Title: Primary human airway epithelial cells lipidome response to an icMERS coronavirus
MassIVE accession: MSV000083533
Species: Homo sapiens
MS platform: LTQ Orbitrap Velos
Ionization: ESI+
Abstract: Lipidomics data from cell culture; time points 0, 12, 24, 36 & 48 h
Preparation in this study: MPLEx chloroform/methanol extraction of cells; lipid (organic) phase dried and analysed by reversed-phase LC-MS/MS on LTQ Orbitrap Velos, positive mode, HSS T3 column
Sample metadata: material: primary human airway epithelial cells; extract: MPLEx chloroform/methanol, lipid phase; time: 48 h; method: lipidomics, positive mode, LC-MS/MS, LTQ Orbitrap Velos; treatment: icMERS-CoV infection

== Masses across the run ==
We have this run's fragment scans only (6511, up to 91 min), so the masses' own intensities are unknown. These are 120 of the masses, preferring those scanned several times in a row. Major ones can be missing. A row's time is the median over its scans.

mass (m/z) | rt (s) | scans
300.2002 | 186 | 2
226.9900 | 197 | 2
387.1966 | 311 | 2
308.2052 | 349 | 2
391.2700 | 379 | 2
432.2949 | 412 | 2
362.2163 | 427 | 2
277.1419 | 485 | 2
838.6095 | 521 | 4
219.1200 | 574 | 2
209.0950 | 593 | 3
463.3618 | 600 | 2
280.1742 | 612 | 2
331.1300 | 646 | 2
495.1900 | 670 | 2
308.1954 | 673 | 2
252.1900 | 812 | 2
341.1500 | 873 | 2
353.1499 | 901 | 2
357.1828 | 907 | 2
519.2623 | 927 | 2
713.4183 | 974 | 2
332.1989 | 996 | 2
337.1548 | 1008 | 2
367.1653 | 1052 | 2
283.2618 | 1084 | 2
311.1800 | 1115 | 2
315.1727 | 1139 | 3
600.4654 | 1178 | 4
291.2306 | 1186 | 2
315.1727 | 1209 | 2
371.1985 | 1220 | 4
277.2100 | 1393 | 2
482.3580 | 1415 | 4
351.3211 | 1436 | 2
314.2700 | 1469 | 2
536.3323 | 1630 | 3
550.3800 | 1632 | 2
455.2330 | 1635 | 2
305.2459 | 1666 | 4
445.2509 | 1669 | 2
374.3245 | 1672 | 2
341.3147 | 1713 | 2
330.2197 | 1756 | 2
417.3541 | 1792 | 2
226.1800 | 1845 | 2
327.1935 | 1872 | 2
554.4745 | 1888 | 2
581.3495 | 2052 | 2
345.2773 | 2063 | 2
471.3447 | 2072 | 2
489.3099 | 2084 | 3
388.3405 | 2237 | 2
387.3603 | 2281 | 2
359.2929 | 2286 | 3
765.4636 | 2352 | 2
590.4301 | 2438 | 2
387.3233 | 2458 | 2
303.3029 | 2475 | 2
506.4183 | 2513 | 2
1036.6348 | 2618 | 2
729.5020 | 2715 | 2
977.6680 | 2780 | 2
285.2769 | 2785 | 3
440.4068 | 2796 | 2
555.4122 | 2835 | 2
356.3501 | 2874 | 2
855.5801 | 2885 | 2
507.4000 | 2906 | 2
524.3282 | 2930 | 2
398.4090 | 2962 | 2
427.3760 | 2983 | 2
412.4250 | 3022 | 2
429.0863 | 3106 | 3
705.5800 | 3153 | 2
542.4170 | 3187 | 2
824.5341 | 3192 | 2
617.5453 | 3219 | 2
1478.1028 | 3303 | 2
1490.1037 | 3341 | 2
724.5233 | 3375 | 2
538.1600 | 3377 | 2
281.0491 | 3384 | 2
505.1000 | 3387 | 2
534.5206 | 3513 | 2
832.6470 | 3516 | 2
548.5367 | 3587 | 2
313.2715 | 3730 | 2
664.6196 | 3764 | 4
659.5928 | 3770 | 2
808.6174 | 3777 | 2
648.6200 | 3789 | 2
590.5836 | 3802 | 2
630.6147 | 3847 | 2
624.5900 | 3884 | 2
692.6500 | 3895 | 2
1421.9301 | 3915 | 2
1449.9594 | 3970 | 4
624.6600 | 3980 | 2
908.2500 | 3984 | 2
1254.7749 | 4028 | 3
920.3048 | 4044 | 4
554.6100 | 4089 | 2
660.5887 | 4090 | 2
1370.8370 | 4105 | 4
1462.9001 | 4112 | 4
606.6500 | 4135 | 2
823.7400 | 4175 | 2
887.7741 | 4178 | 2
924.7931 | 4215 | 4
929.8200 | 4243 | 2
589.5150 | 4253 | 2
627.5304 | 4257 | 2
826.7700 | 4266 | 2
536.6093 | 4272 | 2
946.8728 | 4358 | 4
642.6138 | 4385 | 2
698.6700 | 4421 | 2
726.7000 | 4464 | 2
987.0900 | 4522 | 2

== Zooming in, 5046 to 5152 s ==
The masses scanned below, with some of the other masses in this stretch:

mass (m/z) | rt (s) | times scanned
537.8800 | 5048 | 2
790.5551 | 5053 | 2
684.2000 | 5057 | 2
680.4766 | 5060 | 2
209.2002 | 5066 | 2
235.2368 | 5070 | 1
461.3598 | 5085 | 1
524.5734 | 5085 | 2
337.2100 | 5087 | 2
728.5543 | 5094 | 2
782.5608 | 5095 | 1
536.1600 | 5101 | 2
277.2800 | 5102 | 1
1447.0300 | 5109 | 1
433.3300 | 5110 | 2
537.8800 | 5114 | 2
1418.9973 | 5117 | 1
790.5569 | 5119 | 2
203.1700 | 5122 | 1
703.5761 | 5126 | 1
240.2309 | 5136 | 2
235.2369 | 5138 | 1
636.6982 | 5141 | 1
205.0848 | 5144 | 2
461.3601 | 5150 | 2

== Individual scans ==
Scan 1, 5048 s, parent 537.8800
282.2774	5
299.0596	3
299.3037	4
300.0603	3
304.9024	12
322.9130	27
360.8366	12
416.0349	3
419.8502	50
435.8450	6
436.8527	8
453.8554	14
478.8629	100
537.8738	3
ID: Likely inorganic or metal-containing ion.

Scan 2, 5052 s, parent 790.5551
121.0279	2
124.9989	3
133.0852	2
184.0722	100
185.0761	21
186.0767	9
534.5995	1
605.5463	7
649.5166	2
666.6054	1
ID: C42H81NO10P+; most likely C42H80NO10P as [M+H]+. No structure assigned.
Annotated peaks:
- 184.0722 C5H15NO4P+
- 605.5463 C39H73O4+

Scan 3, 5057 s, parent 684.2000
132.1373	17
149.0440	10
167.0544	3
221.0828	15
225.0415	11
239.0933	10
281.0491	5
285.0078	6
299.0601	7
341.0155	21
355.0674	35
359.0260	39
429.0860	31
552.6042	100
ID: Likely siloxane background ion.

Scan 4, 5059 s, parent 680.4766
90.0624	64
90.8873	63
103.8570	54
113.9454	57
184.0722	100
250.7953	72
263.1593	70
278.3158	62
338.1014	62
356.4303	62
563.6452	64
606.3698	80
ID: Tentative composition C42H67NO4P+. Another ion of the same compound would help confirm this.

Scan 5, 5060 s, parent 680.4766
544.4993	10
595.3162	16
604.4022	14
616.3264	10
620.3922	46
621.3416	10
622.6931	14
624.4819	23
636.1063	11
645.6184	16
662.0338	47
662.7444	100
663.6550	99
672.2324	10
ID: Tentative composition C42H67NO4P+. Another ion of the same compound would help confirm this.

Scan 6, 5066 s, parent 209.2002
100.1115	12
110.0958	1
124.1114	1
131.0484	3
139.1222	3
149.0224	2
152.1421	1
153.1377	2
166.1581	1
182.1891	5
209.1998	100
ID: C13H25N2+; most likely C13H24N2 as [M+H]+. No structure assigned.
Annotated peaks:
- 100.1115 C6H14N+
- 110.0958 C7H12N+ loss of C6H13N
- 124.1114 C8H14N+ loss of C5H11N
- 139.1222 C8H15N2+ loss of C5H10
- 152.1421 C10H18N+ loss of C3H7N
- 153.1377 C9H17N2+ loss of C4H8
- 166.1581 C11H20N+ loss of C2H5N
- 182.1891 C12H24N+ loss of HCN
- 209.1998 precursor

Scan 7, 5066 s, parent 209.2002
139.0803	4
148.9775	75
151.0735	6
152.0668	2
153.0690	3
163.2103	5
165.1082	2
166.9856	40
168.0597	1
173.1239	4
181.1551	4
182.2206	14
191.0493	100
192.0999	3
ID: Composition C13H25N2+; not identified further. This scan alone may not settle the call. Much of the strong signal is not assigned to this ion.

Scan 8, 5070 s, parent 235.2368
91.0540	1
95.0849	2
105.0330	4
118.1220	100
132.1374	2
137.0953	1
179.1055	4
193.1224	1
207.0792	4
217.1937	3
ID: Composition C12H31N2O2+; not identified further.
Annotated peaks:
- 118.1220 C6H16NO+

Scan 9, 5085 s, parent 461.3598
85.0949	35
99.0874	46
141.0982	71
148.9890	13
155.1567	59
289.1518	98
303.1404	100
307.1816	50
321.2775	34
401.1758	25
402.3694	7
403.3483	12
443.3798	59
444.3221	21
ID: Tentative composition C29H49O4+. This scan alone may not settle the call. Much of the strong signal is not assigned to this ion.

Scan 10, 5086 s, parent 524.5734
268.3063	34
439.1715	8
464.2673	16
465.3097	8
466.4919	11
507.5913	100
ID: Tentative composition C35H74NO+.

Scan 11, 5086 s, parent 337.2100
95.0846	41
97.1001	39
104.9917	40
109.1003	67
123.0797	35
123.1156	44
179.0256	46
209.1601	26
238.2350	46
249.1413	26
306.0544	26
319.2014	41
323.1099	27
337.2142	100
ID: Tentative composition C18H29N2O4+.
Annotated peaks:
- 95.0846 C7H11+
- 97.1001 C7H13+
- 109.1003 C8H13+
- 123.0797 C8H11O+
- 123.1156 C9H15+
- 319.2014 C18H27N2O3+ loss of H2O
- 337.2142 precursor

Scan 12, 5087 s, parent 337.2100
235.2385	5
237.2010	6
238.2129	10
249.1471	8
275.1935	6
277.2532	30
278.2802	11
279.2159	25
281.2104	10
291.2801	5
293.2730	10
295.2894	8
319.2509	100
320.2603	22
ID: Tentative composition C18H29N2O4+. This scan alone may not settle the call. Much of the strong signal is not assigned to this ion.

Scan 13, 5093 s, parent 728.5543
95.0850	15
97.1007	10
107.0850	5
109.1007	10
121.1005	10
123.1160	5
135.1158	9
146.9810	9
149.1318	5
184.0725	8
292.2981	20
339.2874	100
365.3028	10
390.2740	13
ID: C41H79NO7P+; most likely C41H78NO7P as [M+H]+. No structure assigned. Class: Glycerophospholipids.
Annotated peaks:
- 95.0850 C7H11+
- 97.1007 C7H13+
- 107.0850 C8H11+
- 109.1007 C8H13+
- 121.1005 C9H13+
- 123.1160 C9H15+
- 135.1158 C10H15+
- 149.1318 C11H17+
- 184.0725 C5H15NO4P+
- 292.2981 C20H38N+
- 339.2874 C21H39O3+
- 365.3028 C23H41O3+
- 390.2740 C20H41NO4P+

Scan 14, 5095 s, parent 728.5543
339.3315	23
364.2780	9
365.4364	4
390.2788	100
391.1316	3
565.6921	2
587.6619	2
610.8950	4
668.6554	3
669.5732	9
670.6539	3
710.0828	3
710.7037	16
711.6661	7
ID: Likely the lipid PE 36:1 (C41H80NO8P, [M+H-H2O]+).
Annotated peaks:
- 390.2788 C27H36NO+

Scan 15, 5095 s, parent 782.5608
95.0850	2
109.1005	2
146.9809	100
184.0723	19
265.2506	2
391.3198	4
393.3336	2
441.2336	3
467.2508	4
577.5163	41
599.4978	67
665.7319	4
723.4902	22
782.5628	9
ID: [M+Na]+ of PC 34:1, C42H82NO8P.
Annotated peaks:
- 146.9809 C2H5NaO4P+
- 723.4902 C39H73NaO8P+ loss of C3H9N
- 782.5628 precursor

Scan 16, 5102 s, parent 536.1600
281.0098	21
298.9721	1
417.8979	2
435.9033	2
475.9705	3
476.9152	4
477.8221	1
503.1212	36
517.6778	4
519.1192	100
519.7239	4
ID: Likely siloxane background ion. This scan alone may not settle the call.

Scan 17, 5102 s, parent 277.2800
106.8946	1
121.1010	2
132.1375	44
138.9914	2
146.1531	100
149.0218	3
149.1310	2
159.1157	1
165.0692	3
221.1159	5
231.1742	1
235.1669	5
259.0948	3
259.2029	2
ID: No confident formula. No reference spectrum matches.

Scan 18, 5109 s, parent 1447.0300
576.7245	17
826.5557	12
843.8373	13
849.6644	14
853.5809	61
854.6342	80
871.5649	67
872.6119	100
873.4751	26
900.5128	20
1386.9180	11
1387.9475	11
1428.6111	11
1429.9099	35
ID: Tentative composition C79H150NO17P2+. Much of the strong signal is not assigned to this ion.

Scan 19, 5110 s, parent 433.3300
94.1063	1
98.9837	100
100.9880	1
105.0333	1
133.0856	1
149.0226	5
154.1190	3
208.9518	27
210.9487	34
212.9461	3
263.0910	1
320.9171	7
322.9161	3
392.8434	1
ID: Tentative composition C27H45O4+. This scan alone may not settle the call. Much of the strong signal is not assigned to this ion.

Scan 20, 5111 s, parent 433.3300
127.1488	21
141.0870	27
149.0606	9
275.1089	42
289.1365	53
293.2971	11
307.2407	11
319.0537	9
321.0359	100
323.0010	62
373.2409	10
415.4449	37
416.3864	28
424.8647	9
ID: Tentative composition C27H45O4+. This scan alone may not settle the call. Much of the strong signal is not assigned to this ion.

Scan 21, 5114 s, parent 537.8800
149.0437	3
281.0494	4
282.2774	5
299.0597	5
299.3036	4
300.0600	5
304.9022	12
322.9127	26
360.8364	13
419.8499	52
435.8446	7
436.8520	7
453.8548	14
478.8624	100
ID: Likely inorganic or metal-containing ion.

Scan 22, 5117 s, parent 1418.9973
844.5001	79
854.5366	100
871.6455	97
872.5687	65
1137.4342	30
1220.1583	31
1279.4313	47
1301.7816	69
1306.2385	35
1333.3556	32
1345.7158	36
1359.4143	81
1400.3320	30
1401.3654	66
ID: Tentative composition C77H146NO17P2+. Much of the strong signal is not assigned to this ion.

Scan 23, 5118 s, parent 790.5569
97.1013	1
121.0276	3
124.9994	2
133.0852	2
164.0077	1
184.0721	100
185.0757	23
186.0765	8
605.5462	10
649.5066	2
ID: C42H81NO10P+; most likely C42H80NO10P as [M+H]+. No structure assigned.
Annotated peaks:
- 184.0721 C5H15NO4P+
- 605.5462 C39H73O4+

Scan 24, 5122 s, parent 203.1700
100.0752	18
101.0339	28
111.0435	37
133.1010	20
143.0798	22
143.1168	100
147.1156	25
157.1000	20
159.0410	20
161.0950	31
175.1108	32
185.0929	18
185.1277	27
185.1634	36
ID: No confident formula. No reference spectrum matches.

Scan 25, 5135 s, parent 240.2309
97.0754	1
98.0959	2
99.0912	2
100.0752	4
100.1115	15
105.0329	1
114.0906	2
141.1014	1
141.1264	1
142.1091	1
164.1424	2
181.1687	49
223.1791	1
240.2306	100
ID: Tentative composition C15H30NO+.

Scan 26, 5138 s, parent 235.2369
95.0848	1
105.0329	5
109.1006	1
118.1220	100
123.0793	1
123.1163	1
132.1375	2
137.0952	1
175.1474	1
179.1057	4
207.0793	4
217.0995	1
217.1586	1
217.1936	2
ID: Composition C12H31N2O2+; not identified further.
Annotated peaks:
- 118.1220 C6H16NO+

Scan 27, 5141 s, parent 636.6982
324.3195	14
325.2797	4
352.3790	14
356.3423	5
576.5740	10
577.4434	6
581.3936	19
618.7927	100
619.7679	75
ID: Tentative composition C43H90NO+. This scan alone may not settle the call.

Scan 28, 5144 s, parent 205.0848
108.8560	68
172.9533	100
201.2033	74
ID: Tentative composition C12H13O3+.

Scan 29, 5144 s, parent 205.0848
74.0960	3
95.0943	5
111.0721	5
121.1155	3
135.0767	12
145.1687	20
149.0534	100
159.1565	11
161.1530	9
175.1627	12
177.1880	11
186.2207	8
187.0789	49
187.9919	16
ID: No confident formula. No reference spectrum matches.

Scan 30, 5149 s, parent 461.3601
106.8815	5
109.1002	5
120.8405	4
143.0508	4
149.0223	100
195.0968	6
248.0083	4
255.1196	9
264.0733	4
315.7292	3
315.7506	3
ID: Tentative composition C29H49O4+. This scan alone may not settle the call.
Annotated peaks:
- 109.1002 C8H13+
- 149.0223 C8H5O3+
Structure candidates for C29H48O4 [M+H]+, most likely first:
- 0.12 1-O-decyl 2-O-undecyl benzene-1,2-dicarboxylate, CCCCCCCCCCCOC(=O)c1ccccc1C(=O)OCCCCCCCCCC
- 0.05 1-O-decyl 2-O-(9-methyldecyl) benzene-1,2-dicarboxylate, CCCCCCCCCCOC(=O)c1ccccc1C(=O)OCCCCCCCCC(C)C
- 0.03 2-O-(8-methylnonyl) 1-O-undecyl benzene-1,2-dicarboxylate, CCCCCCCCCCCOC(=O)c1ccccc1C(=O)OCCCCCCCC(C)C
- 0.03 1-O-hexadecyl 2-O-(3-methylbutyl) benzene-1,2-dicarboxylate, CCCCCCCCCCCCCCCCOC(=O)c1ccccc1C(=O)OCCC(C)C
- 0.03 2-O-hexan-3-yl 1-O-pentadecyl benzene-1,2-dicarboxylate, CCCCCCCCCCCCCCCOC(=O)c1ccccc1C(=O)OC(CC)CCC
- 0.74 other

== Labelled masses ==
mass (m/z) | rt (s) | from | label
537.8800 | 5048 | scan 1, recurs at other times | probably an inorganic or metal-containing ion (perhaps background, or a peak's tail)
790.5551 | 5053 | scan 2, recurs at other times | probably C42H80NO10P [M+H]+ (perhaps background, or a peak's tail)
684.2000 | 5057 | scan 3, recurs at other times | probably a siloxane background ion (perhaps background, or a peak's tail)
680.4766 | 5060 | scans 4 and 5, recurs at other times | tentatively C42H67NO4P+ (perhaps background, or a peak's tail)
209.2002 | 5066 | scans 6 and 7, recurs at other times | probably C13H24N2 [M+H]+ (perhaps background, or a peak's tail)
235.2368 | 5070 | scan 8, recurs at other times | C12H31N2O2+ (perhaps background, or a peak's tail)
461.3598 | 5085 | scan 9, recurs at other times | tentatively C29H49O4+ (the spectrum may be mixed) (perhaps background, or a peak's tail)
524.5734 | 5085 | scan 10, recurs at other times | tentatively C35H74NO+ (perhaps background, or a peak's tail)
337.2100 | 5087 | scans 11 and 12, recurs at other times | tentatively C18H29N2O4+ (perhaps background, or a peak's tail)
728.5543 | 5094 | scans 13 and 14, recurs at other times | likely PE 36:1, C41H80NO8P [M+H-H2O]+ (perhaps background, or a peak's tail)
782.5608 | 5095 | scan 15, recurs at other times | PC 34:1, C42H82NO8P [M+Na]+ (perhaps background, or a peak's tail)
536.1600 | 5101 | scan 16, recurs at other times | probably a siloxane background ion (perhaps background, or a peak's tail)
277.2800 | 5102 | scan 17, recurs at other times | unassigned (perhaps background, or a peak's tail)
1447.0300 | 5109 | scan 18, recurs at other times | tentatively C79H150NO17P2+ (the spectrum may be mixed) (perhaps background, or a peak's tail)
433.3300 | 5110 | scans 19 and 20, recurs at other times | tentatively C27H45O4+ (the spectrum may be mixed) (perhaps background, or a peak's tail)
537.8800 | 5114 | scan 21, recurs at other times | probably an inorganic or metal-containing ion (perhaps background, or a peak's tail)
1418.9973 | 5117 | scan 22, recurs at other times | tentatively C77H146NO17P2+ (the spectrum may be mixed) (perhaps background, or a peak's tail)
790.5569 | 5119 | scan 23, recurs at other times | probably C42H80NO10P [M+H]+ (perhaps background, or a peak's tail)
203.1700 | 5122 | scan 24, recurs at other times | unassigned (perhaps background, or a peak's tail)
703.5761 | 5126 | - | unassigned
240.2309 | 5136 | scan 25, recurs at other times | tentatively C15H30NO+ (perhaps background, or a peak's tail)
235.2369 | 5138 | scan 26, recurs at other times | C12H31N2O2+ (perhaps background, or a peak's tail)
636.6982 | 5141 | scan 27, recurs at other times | tentatively C43H90NO+ (perhaps background, or a peak's tail)
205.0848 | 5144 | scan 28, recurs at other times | tentatively C12H13O3+ (perhaps background, or a peak's tail)
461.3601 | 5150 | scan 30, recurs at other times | tentatively C29H49O4+ (perhaps background, or a peak's tail)